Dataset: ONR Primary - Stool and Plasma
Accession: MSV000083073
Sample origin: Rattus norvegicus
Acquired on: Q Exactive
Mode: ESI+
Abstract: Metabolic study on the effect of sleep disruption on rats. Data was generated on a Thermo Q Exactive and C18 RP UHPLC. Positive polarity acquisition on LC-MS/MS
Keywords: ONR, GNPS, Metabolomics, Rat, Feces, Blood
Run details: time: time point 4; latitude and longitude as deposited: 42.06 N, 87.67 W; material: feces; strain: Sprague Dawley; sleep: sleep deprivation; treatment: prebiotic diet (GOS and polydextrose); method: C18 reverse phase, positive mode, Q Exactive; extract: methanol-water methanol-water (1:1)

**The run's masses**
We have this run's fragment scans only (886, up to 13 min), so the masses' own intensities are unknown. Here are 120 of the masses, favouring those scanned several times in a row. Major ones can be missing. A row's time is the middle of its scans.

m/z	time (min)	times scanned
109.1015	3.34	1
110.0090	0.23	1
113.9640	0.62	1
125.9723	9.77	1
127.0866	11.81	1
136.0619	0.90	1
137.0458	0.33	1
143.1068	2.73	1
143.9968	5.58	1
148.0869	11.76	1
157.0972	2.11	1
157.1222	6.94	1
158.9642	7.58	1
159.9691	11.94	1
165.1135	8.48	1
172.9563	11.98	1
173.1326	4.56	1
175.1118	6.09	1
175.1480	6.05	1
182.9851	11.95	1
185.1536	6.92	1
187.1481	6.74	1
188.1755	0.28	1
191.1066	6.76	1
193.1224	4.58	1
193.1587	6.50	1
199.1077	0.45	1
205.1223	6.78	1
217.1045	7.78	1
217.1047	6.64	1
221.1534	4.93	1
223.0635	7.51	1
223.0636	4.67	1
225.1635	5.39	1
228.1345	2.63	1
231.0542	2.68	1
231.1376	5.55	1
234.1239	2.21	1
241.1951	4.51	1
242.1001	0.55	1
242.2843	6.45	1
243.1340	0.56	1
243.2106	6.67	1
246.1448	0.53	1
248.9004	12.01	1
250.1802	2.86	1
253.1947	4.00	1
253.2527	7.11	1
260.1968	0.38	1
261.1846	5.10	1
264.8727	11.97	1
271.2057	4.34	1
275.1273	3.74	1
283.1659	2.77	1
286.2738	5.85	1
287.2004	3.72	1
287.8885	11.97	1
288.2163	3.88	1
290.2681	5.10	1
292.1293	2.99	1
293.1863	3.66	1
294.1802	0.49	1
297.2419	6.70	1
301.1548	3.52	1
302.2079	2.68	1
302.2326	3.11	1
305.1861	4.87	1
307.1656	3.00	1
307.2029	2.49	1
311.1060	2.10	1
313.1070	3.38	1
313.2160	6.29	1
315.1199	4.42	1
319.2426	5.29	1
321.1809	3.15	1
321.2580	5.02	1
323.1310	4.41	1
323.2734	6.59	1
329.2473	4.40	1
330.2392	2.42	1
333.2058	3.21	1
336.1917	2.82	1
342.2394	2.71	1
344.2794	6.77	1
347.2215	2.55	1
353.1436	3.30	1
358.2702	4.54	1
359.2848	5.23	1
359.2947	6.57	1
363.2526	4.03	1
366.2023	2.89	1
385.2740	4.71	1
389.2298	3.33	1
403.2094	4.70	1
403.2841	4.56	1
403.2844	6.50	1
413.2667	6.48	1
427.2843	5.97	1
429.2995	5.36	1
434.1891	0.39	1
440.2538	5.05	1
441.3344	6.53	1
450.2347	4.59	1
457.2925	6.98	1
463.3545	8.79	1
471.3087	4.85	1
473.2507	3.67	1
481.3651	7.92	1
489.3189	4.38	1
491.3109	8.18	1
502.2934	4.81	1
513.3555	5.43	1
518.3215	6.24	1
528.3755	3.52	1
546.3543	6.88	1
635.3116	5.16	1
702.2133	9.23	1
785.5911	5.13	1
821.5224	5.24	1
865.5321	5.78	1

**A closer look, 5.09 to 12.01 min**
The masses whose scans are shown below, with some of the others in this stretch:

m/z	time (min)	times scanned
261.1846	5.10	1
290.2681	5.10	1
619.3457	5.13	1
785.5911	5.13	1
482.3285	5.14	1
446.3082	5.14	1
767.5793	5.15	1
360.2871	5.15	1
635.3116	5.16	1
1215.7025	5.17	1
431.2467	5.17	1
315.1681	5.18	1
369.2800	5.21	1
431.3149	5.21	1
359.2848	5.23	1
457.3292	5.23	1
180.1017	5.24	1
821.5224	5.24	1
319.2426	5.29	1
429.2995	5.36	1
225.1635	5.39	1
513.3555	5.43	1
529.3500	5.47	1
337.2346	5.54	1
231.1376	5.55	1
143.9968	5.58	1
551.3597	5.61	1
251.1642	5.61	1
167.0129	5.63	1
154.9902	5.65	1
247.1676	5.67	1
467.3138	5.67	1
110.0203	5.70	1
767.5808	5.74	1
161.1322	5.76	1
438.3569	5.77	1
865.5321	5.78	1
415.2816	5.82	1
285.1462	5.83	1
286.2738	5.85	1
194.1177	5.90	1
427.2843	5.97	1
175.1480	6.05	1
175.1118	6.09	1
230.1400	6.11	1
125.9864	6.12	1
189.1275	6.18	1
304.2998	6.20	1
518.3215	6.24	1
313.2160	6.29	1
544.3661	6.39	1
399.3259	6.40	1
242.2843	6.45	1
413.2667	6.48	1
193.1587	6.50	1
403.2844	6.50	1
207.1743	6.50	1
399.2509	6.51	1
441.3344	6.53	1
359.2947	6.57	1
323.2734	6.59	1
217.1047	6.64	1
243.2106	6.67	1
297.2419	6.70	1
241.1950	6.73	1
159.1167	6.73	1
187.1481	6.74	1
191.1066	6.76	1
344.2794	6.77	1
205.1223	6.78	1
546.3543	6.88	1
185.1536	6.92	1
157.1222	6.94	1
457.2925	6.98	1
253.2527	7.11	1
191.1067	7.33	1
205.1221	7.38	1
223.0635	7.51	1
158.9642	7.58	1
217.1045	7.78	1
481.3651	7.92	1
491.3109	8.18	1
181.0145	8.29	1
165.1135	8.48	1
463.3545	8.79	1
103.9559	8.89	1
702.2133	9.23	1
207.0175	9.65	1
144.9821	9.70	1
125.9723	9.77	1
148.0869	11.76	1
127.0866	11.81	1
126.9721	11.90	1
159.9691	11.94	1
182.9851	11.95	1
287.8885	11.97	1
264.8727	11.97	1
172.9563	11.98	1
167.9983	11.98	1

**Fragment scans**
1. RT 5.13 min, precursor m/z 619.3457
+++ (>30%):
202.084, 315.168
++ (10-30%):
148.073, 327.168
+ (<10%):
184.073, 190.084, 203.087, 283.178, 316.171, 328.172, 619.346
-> Likely Stercobilinogen, CCC1C(=O)NC(Cc2[nH]c(Cc3[nH]c(CC4NC(=O)C(C)C4CC)c(C)c3CCC(=O)O)c(CCC(=O)O)c2C)C1C (C33H48N4O6, [M+Na]+).
Peaks:
m/z 148.073 C7H11NNaO+
m/z 202.084 C10H13NNaO2+
m/z 619.346 C33H48N4NaO6+ (precursor)
Candidates for C33H48N4O6 [M+Na]+, with the chance of each:
Stercobilinogen, CCC1C(=O)NC(Cc2[nH]c(Cc3[nH]c(CC4NC(=O)C(C)C4CC)c(C)c3CCC(=O)O)c(CCC(=O)O)c2C)C1C, p=0.77
none of these, p=0.23

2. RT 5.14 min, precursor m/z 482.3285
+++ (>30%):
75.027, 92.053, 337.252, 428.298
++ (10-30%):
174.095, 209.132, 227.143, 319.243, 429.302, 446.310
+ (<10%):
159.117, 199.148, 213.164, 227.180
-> [M+H]+ of C27H47NO4S; a weak lead is CSCCNC(=O)CCC(C)C1CCC2C3C(O)CC4CC(O)CCC4(C)C3CC(O)C12C or something close to it. Class: Steroids and steroid derivatives.
Peaks:
m/z 75.027 C3H7S+
m/z 92.053 C3H10NS+
m/z 159.117 C12H15+
m/z 174.095 C8H16NOS+
m/z 199.148 C15H19+
m/z 209.132 C16H17+
m/z 213.164 C16H21+
m/z 227.143 C16H19O+
m/z 227.180 C17H23+
m/z 319.243 C24H31+
m/z 428.298 C27H42NOS+ (3 H2O lost)
m/z 446.310 C27H44NO2S+ (2 H2O lost)
Candidates for C27H47NO4S [M+H]+, with the chance of each:
CSCCNC(=O)CCC(C)C1CCC2C3C(O)CC4CC(O)CCC4(C)C3CC(O)C12C, p=0.27
CSCCNC(=O)CCC(C)C1CCC2C3C(O)C(O)C4CC(O)CCC4(C)C3CCC12C, p=0.14
CSCCNC(=O)CCC(C)C1C(O)CC2C3C(O)CC4CC(O)CCC4(C)C3CCC21C (in silico), p=0.03
none of these, p=0.56

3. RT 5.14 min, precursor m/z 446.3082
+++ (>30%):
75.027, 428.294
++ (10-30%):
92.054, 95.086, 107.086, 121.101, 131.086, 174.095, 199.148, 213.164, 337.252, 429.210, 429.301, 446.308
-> Appears at about the same time as scan 2, and together they fit one molecule, C27H47NO4S, as [M+H]+ there and [M+H-2H2O]+ here. Tentatively CSCCNC(=O)CCC(C)C1CCC2C3C(O)CC4CC(O)CCC4(C)C3CC(O)C12C (C27H47NO4S, [M+H-2H2O]+).
Peaks:
m/z 75.027 C3H7S+
m/z 92.054 C3H10NS+
m/z 95.086 C7H11+
m/z 107.086 C8H11+
m/z 121.101 C9H13+
m/z 131.086 C10H11+
m/z 174.095 C8H16NOS+
m/z 199.148 C15H19+
m/z 213.164 C16H21+
m/z 337.252 C24H33O+
m/z 446.308 C27H44NO2S+ (precursor)
Candidates for C27H47NO4S [M+H-2H2O]+, with the chance of each:
CSCCNC(=O)CCC(C)C1CCC2C3C(O)CC4CC(O)CCC4(C)C3CC(O)C12C, p=0.65
none of these, p=0.35

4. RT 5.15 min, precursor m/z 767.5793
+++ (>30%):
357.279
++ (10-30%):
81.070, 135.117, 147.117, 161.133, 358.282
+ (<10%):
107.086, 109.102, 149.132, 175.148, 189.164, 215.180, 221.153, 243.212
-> [M+H]+ of C48H78O7; a weak lead is CC(CCC(=O)OC1CCC2(C)C(CCC3C2CC(O)C2(C)C(C(C)CCC(=O)O)CCC32)C1)C1CCC2C3CCC4CC(O)CCC4(C)C3CC(O)C12C or something close to it. Class: Steroids and steroid derivatives.
Peaks:
m/z 81.070 C6H9+
m/z 107.086 C8H11+
m/z 109.102 C8H13+
m/z 135.117 C10H15+
m/z 147.117 C11H15+
m/z 149.132 C11H17+
m/z 161.133 C12H17+
m/z 175.148 C13H19+
m/z 189.164 C14H21+
m/z 215.180 C16H23+
m/z 221.153 C14H21O2+
m/z 243.212 C18H27+
m/z 357.279 C24H37O2+

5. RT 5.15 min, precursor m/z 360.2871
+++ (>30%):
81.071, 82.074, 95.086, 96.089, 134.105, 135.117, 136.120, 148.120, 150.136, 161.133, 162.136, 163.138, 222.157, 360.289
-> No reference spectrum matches. No confident formula. By mass alone: 135.117 C10H15+, 95.086 C7H11+, 81.071 C6H9+.

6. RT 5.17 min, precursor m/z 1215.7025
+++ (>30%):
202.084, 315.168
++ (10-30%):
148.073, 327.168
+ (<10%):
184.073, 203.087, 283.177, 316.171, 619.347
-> Appears at about the same time as scan 1, and together they fit one molecule, C33H48N4O6, as [M+Na]+ there and [2M+Na]+ here. So this ion is probably C66H96N8NaO12+.
Peaks:
m/z 148.073 C7H11NNaO+

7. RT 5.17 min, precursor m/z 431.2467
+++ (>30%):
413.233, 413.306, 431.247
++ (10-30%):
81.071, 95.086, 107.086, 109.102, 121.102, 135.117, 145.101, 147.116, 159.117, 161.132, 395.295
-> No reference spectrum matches. No confident formula. By mass alone: 161.132 C12H17+, 159.117 C12H15+, 145.101 C11H13+, 135.117 C10H15+, 121.102 C9H13+, 109.102 C8H13+, 107.086 C8H11+, 95.086 C7H11+, 81.071 C6H9+.

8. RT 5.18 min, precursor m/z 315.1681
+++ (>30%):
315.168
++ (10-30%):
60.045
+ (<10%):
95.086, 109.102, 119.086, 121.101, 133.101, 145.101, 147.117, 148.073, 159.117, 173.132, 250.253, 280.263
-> Ion formula probably C16H24N2NaO3+. Possibly formed in the source.
Peaks:
m/z 60.045 C2H6NO+
m/z 95.086 C7H11+
m/z 109.102 C8H13+
m/z 119.086 C9H11+ (C7H13N2NaO3 lost)
m/z 121.101 C9H13+ (C7H11N2NaO3 lost)
m/z 133.101 C10H13+ (C6H11N2NaO3 lost)
m/z 145.101 C11H13+ (C5H11N2NaO3 lost)
m/z 147.117 C11H15+ (C5H9N2NaO3 lost)
m/z 148.073 C7H11NNaO+ (C9H13NO2 lost)
m/z 159.117 C12H15+ (C4H9N2NaO3 lost)
m/z 173.132 C13H17+ (C3H7N2NaO3 lost)
m/z 315.168 C16H24N2NaO3+ (precursor)

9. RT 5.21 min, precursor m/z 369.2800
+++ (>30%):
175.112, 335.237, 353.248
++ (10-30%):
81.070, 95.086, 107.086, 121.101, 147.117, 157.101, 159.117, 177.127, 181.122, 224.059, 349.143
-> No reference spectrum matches. Formula candidates: C25H37O2+, score 0.39. By mass alone: 159.117 C12H15+, 157.101 C12H13+, 147.117 C11H15+, 121.101 C9H13+, 107.086 C8H11+, 95.086 C7H11+, 81.070 C6H9+.

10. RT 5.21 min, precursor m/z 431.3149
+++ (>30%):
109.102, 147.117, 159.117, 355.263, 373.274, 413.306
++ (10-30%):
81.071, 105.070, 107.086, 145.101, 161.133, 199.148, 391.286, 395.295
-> [M+H-2H2O]+ of C27H46O6; a weak lead is CC(CCC(=O)OCCCO)C1CCC2C3C(O)C(O)C4CC(O)CCC4(C)C3CCC12C or something close to it. Class: Steroids and steroid derivatives.
Peaks:
m/z 81.071 C6H9+
m/z 105.070 C8H9+
m/z 107.086 C8H11+
m/z 109.102 C8H13+
m/z 145.101 C11H13+
m/z 147.117 C11H15+
m/z 159.117 C12H15+
m/z 161.133 C12H17+
m/z 199.148 C15H19+
m/z 355.263 C24H35O2+ (C3H8O2 lost)
m/z 373.274 C24H37O3+ (C3H6O lost)
m/z 391.286 C24H39O4+ (C3H4 lost)
m/z 395.295 C27H39O2+ (2 H2O lost)
m/z 413.306 C27H41O3+ (H2O lost)
Candidates for C27H46O6 [M+H-2H2O]+, with the chance of each:
CC(CCC(=O)OCCCO)C1CCC2C3C(O)C(O)C4CC(O)CCC4(C)C3CCC12C, p=0.13
none of these, p=0.87

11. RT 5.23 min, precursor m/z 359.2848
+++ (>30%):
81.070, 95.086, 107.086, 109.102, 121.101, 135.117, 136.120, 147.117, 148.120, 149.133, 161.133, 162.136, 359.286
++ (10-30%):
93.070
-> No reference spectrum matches. No confident formula. By mass alone: 149.133 C11H17+, 147.117 C11H15+, 135.117 C10H15+, 121.101 C9H13+, 109.102 C8H13+, 107.086 C8H11+, 95.086 C7H11+, 93.070 C7H9+, 81.070 C6H9+.

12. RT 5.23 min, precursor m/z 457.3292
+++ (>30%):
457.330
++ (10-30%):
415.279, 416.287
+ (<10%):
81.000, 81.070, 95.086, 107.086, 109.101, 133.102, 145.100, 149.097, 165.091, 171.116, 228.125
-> Ion formula probably C29H45O4+. This scan alone may not settle the call.

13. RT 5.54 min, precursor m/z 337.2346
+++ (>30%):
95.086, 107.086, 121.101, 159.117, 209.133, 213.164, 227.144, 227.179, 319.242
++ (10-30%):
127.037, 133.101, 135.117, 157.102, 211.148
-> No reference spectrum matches. No confident formula. By mass alone: 135.117 C10H15+, 133.101 C10H13+, 121.101 C9H13+, 107.086 C8H11+, 95.086 C7H11+.

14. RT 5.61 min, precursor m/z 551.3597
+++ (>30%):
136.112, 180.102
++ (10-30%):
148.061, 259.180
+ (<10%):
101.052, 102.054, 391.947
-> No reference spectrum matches. No confident formula. By mass alone: 148.061 C5H10NO4+, 136.112 C9H14N+.

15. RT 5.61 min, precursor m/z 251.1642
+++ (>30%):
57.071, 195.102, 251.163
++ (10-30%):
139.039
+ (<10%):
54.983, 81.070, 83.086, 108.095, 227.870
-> Tentatively 3,5-Di-Tert-Butyl-4-Hydroxybenzoic Acid, CC(C)(C)c1cc(C(=O)O)cc(C(C)(C)C)c1O (C15H22O3, [M+H]+). Class: Benzene and substituted derivatives.
Peaks:
m/z 57.071 C4H9+ (C11H14O3 lost)
m/z 81.070 C6H9+ (C9H14O3 lost)
m/z 83.086 C6H11+ (C9H12O3 lost)
m/z 139.039 C7H7O3+ (C8H16 lost)
m/z 195.102 C11H15O3+ (C4H8 lost)
m/z 251.163 C15H23O3+ (precursor)
Candidates for C15H22O3 [M+H]+, with the chance of each:
3,5-Di-Tert-Butyl-4-Hydroxybenzoic Acid, CC(C)(C)c1cc(C(=O)O)cc(C(C)(C)C)c1O, p=0.70
none of these, p=0.30

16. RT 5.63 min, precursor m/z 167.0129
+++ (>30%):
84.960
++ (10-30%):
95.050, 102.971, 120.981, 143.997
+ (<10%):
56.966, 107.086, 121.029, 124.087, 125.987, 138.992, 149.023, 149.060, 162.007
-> Likely inorganic or metal-containing ion.

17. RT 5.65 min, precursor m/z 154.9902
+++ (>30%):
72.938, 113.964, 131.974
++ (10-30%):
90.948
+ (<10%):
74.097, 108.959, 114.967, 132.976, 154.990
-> Likely inorganic or metal-containing ion.

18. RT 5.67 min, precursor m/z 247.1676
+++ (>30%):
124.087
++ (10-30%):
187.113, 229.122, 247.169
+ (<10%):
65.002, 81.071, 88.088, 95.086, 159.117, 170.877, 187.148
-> Ion formula C12H19N6+; adduct and structure open. This scan alone may not settle the call.
Peaks:
m/z 81.071 C6H9+ (C6H10N6 lost)
m/z 88.088 C3H10N3+ (C9H9N3 lost)
m/z 95.086 C7H11+ (C5H8N6 lost)
m/z 124.087 C6H10N3+ (C6H9N3 lost)
m/z 247.169 C12H19N6+ (precursor)

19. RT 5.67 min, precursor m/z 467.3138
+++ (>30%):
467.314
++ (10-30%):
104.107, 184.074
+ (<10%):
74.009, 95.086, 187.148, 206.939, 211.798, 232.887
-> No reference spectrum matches. No confident formula. By mass alone: 104.107 C5H14NO+, 95.086 C7H11+. Possible markers: 104.107 (choline).

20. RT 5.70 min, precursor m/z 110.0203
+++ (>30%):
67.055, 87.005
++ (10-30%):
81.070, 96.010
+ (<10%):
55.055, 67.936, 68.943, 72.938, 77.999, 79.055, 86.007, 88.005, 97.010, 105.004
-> Likely inorganic or metal-containing ion. This scan alone may not settle the call.

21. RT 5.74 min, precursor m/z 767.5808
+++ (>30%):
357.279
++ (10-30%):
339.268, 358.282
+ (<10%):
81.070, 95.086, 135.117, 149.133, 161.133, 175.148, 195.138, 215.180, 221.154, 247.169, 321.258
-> [M+H]+ of C48H78O7; a weak lead is CC(CCC(=O)OC1CCC2(C)C(CCC3C2CC(O)C2(C)C(C(C)CCC(=O)O)CCC32)C1)C1CCC2C3CCC4CC(O)CCC4(C)C3CC(O)C12C or something close to it. Class: Steroids and steroid derivatives.
Peaks:
m/z 81.070 C6H9+
m/z 95.086 C7H11+
m/z 135.117 C10H15+
m/z 149.133 C11H17+
m/z 161.133 C12H17+
m/z 175.148 C13H19+
m/z 195.138 C12H19O2+
m/z 215.180 C16H23+
m/z 221.154 C14H21O2+
m/z 247.169 C16H23O2+
m/z 321.258 C24H33+
m/z 339.268 C24H35O+
m/z 357.279 C24H37O2+

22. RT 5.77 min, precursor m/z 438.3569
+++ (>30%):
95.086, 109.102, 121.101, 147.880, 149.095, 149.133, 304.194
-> Ion formula probably C26H48NO4+.
Peaks:
m/z 95.086 C7H11+
m/z 109.102 C8H13+
m/z 121.101 C9H13+
m/z 149.133 C11H17+

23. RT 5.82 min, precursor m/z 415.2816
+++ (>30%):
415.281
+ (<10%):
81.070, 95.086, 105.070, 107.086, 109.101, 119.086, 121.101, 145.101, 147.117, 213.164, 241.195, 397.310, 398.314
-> Ion formula C24H40NaO4+; adduct and structure open. Class: Steroids and steroid derivatives.
Peaks:
m/z 81.070 C6H9+
m/z 95.086 C7H11+
m/z 105.070 C8H9+
m/z 107.086 C8H11+
m/z 109.101 C8H13+
m/z 119.086 C9H11+
m/z 121.101 C9H13+
m/z 145.101 C11H13+
m/z 147.117 C11H15+
m/z 213.164 C16H21+
m/z 241.195 C18H25+
m/z 415.281 C24H40NaO4+ (precursor)

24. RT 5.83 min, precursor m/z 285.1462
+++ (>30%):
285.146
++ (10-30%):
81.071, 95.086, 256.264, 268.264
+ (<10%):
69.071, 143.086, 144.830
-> Ion formula probably C16H22NaO3+. This scan alone may not settle the call.

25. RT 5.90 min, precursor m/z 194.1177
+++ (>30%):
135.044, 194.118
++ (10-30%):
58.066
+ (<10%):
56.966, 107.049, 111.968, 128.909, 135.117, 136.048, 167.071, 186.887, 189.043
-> Tentatively (4-carboxyphenyl)methyl-trimethylazanium, C[N+](C)(C)Cc1ccc(C(=O)O)cc1 (C11H16NO2, [M]+).
Peaks:
m/z 58.066 C3H8N+ (C8H8O2 lost)
m/z 107.049 C7H7O+ (C4H9NO lost)
m/z 135.044 C8H7O2+ (C3H9N lost)
m/z 135.117 C10H15+ (CHNO2 lost)
m/z 194.118 C11H16NO2+ (precursor)
Candidates for C11H16NO2 [M]+, with the chance of each:
(4-carboxyphenyl)methyl-trimethylazanium, C[N+](C)(C)Cc1ccc(C(=O)O)cc1, p=0.57
(3-carboxyphenyl)methyl-trimethylazanium, C[N+](C)(C)Cc1cccc(C(=O)O)c1, p=0.06
none of these, p=0.37

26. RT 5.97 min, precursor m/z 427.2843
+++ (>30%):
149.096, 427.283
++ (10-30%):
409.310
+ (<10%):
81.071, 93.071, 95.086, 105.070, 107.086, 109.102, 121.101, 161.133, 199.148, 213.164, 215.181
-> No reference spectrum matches. Formula candidates: C27H39O4+, score 0.79. Under C27H39O4+: fragments: 215.181 C16H23+, 213.164 C16H21+, 161.133 C12H17+, 149.096 C10H13O+, 121.101 C9H13+, 109.102 C8H13+, 107.086 C8H11+, 105.070 C8H9+, 95.086 C7H11+, 93.071 C7H9+, 81.071 C6H9+.

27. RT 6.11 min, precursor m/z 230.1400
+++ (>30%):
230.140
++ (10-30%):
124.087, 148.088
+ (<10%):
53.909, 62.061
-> Ion formula probably C12H16N5+.
Peaks:
m/z 124.087 C6H10N3+ (C6H6N2 lost)
m/z 148.088 C8H10N3+ (C4H6N2 lost)
m/z 230.140 C12H16N5+ (precursor)

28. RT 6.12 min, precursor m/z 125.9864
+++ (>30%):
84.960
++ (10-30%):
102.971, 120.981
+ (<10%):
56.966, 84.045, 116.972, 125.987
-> Probably not a sample metabolite as such: calcium adduct ion, CaC3H4NO2+.

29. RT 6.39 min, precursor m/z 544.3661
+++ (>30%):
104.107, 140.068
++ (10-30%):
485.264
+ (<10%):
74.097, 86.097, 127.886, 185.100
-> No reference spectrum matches. No confident formula. By mass alone: 104.107 C5H14NO+, 86.097 C5H12N+, 74.097 C4H12N+. Possible markers: 104.107 (choline).

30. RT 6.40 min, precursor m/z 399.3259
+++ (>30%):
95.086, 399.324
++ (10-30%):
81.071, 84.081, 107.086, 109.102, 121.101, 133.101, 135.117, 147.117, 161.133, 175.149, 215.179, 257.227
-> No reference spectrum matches. No confident formula. By mass alone: 161.133 C12H17+, 147.117 C11H15+, 135.117 C10H15+, 133.101 C10H13+, 121.101 C9H13+, 109.102 C8H13+, 107.086 C8H11+, 95.086 C7H11+, 84.081 C5H10N+, 81.071 C6H9+. Possible markers: 84.081 (lysine or pipecolate immonium).

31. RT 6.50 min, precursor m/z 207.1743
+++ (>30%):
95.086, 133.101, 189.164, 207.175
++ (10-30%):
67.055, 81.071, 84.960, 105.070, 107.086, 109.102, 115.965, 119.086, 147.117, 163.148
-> Ion C14H23O+, likely [M+H]+ of C14H22O; structure open.
Peaks:
m/z 67.055 C5H7+ (C9H16O lost)
m/z 81.071 C6H9+ (C8H14O lost)
m/z 95.086 C7H11+ (C7H12O lost)
m/z 105.070 C8H9+ (C6H14O lost)
m/z 107.086 C8H11+ (C6H12O lost)
m/z 109.102 C8H13+ (C6H10O lost)
m/z 119.086 C9H11+ (C5H12O lost)
m/z 133.101 C10H13+ (C4H10O lost)
m/z 147.117 C11H15+ (C3H8O lost)
m/z 163.148 C12H19+ (C2H4O lost)
m/z 189.164 C14H21+ (H2O lost)
m/z 207.175 C14H23O+ (precursor)

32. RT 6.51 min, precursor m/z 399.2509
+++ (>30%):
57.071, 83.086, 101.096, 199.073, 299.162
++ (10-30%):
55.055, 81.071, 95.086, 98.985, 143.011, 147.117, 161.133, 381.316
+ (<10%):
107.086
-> Tentatively Tri(butoxyethyl)phosphate, CCCCOCCOP(=O)(OCCOCCCC)OCCOCCCC (C18H39O7P, [M+H]+).
Peaks:
m/z 55.055 C4H7+
m/z 57.071 C4H9+
m/z 81.071 C6H9+
m/z 83.086 C6H11+
m/z 95.086 C7H11+
m/z 98.985 H4O4P+
m/z 101.096 C6H13O+
m/z 107.086 C8H11+
m/z 143.011 C2H8O5P+
m/z 147.117 C11H15+
m/z 161.133 C12H17+
m/z 199.073 C6H16O5P+
m/z 299.162 C12H28O6P+ (C6H12O lost)
Candidates for C18H39O7P [M+H]+, with the chance of each:
Tri(butoxyethyl)phosphate, CCCCOCCOP(=O)(OCCOCCCC)OCCOCCCC, p=0.65
tris[2-(2-methylpropoxy)ethyl] phosphate, CC(C)COCCOP(=O)(OCCOCC(C)C)OCCOCC(C)C, p=0.03
tris(2-butan-2-yloxyethyl) phosphate, CCC(C)OCCOP(=O)(OCCOC(C)CC)OCCOC(C)CC, p=0.03
none of these, p=0.29

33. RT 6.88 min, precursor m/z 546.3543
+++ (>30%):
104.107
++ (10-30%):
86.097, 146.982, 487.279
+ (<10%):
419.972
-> A weak lead: LPC 18:0, C26H54NO7P, [M+Na]+.
Peaks:
m/z 86.097 C5H12N+
m/z 104.107 C5H14NO+
m/z 146.982 C2H5NaO4P+

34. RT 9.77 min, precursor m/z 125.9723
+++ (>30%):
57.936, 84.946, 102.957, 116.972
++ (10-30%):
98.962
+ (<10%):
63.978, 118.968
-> Likely inorganic or metal-containing ion.

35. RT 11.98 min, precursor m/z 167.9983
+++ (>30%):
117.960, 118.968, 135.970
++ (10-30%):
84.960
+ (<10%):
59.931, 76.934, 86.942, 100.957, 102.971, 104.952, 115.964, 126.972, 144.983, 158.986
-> Likely inorganic or metal-containing ion.

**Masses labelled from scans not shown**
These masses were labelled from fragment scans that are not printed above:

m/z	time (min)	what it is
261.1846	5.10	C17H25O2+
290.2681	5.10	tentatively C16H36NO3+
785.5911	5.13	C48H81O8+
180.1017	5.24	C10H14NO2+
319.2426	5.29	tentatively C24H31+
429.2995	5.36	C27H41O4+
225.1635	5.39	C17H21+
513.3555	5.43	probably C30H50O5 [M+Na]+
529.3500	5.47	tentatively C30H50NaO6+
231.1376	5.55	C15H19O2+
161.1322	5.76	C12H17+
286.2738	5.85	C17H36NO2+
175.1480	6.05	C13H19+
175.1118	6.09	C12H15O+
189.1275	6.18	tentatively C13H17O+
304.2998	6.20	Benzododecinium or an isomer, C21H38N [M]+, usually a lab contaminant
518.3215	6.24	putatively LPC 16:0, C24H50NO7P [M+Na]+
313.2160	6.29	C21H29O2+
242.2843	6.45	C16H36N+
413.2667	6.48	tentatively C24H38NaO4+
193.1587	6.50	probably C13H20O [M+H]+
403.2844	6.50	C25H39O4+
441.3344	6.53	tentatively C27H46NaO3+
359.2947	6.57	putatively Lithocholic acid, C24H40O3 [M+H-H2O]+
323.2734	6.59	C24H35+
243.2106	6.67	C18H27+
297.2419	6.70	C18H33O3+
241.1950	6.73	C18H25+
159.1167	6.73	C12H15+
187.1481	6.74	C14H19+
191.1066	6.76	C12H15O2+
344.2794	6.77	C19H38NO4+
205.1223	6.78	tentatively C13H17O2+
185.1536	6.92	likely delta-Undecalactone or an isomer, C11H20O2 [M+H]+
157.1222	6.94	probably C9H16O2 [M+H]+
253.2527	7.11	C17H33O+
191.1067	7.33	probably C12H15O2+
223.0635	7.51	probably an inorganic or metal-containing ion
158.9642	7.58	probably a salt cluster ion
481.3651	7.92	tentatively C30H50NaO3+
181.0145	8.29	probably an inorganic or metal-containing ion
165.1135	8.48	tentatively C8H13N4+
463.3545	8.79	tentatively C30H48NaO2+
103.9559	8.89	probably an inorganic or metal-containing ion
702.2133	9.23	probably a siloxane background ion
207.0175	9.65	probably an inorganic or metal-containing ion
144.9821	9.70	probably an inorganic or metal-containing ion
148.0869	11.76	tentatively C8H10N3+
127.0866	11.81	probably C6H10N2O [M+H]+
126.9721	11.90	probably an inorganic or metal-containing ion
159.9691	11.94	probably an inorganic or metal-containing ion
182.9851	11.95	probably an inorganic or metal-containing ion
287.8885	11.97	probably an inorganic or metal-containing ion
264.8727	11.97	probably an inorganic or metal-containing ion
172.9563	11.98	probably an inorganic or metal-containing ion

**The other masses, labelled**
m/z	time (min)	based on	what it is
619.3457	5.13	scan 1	likely Stercobilinogen, C33H48N4O6 [M+Na]+
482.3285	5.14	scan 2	tentatively CSCCNC(=O)CCC(C)C1CCC2C3C(O)CC4CC(O)CCC4(C)C3CC(O)C12C or an isomer, C27H47NO4S [M+H]+
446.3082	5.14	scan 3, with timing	probably [M+H-2H2O]+ of the molecule that gives 482.3285 (C27H47NO4S)
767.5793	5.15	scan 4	tentatively CC(CCC(=O)OC1CCC2(C)C(CCC3C2CC(O)C2(C)C(C(C)CCC(=O)O)CCC32)C1)C1CCC2C3CCC4CC(O)CCC4(C)C3CC(O)C12C or an isomer, C48H78O7 [M+H]+
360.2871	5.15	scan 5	unassigned
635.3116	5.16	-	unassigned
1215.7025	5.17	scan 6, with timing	probably [2M+Na]+ of the molecule that gives 619.3457 (likely Stercobilinogen)
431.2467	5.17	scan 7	unassigned
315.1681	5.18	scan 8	tentatively C16H24N2NaO3+
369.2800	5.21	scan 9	unassigned
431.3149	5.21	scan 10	tentatively CC(CCC(=O)OCCCO)C1CCC2C3C(O)C(O)C4CC(O)CCC4(C)C3CCC12C or an isomer, C27H46O6 [M+H-2H2O]+
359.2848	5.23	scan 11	unassigned
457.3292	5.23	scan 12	tentatively C29H45O4+
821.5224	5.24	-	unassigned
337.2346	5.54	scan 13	unassigned
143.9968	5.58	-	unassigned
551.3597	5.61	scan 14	unassigned
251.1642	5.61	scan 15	tentatively 3,5-Di-Tert-Butyl-4-Hydroxybenzoic Acid, C15H22O3 [M+H]+, usually a lab contaminant
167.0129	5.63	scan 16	probably an inorganic or metal-containing ion
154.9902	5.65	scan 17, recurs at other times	probably an inorganic or metal-containing ion (perhaps background, or a peak's tail)
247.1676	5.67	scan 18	probably C12H19N6+
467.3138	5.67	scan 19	unassigned
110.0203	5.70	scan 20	probably an inorganic or metal-containing ion
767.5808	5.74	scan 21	tentatively CC(CCC(=O)OC1CCC2(C)C(CCC3C2CC(O)C2(C)C(C(C)CCC(=O)O)CCC32)C1)C1CCC2C3CCC4CC(O)CCC4(C)C3CC(O)C12C or an isomer, C48H78O7 [M+H]+
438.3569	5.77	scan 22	tentatively C26H48NO4+
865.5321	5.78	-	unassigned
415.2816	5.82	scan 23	C24H40NaO4+
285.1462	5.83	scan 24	tentatively C16H22NaO3+
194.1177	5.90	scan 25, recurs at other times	tentatively (4-carboxyphenyl)methyl-trimethylazanium, C11H16NO2 [M]+, usually a lab contaminant (perhaps background, or a peak's tail)
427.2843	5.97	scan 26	unassigned
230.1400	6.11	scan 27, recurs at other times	tentatively C12H16N5+ (perhaps background, or a peak's tail)
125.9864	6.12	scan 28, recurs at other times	probably a calcium adduct ion (perhaps background, or a peak's tail)
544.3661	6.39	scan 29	unassigned
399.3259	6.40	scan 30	unassigned
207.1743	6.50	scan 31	probably C14H22O [M+H]+
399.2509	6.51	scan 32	tentatively Tri(butoxyethyl)phosphate, C18H39O7P [M+H]+, usually a lab contaminant
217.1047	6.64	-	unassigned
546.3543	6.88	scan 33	tentatively LPC 18:0, C26H54NO7P [M+Na]+
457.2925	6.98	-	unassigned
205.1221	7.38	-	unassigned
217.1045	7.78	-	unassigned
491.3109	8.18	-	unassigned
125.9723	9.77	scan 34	probably an inorganic or metal-containing ion
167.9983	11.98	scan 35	probably an inorganic or metal-containing ion

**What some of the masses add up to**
- At 5.13 min, 2 masses probably come from one molecule, likely Stercobilinogen (C33H48N4O6): 619.3457 [M+Na]+ and 1215.7025 [2M+Na]+.
- At 5.14 min, 2 masses probably come from one molecule, tentatively CSCCNC(=O)CCC(C)C1CCC2C3C(O)CC4CC(O)CCC4(C)C3CC(O)C12C or an isomer (C27H47NO4S): 482.3285 [M+H]+ and 446.3082 [M+H-2H2O]+.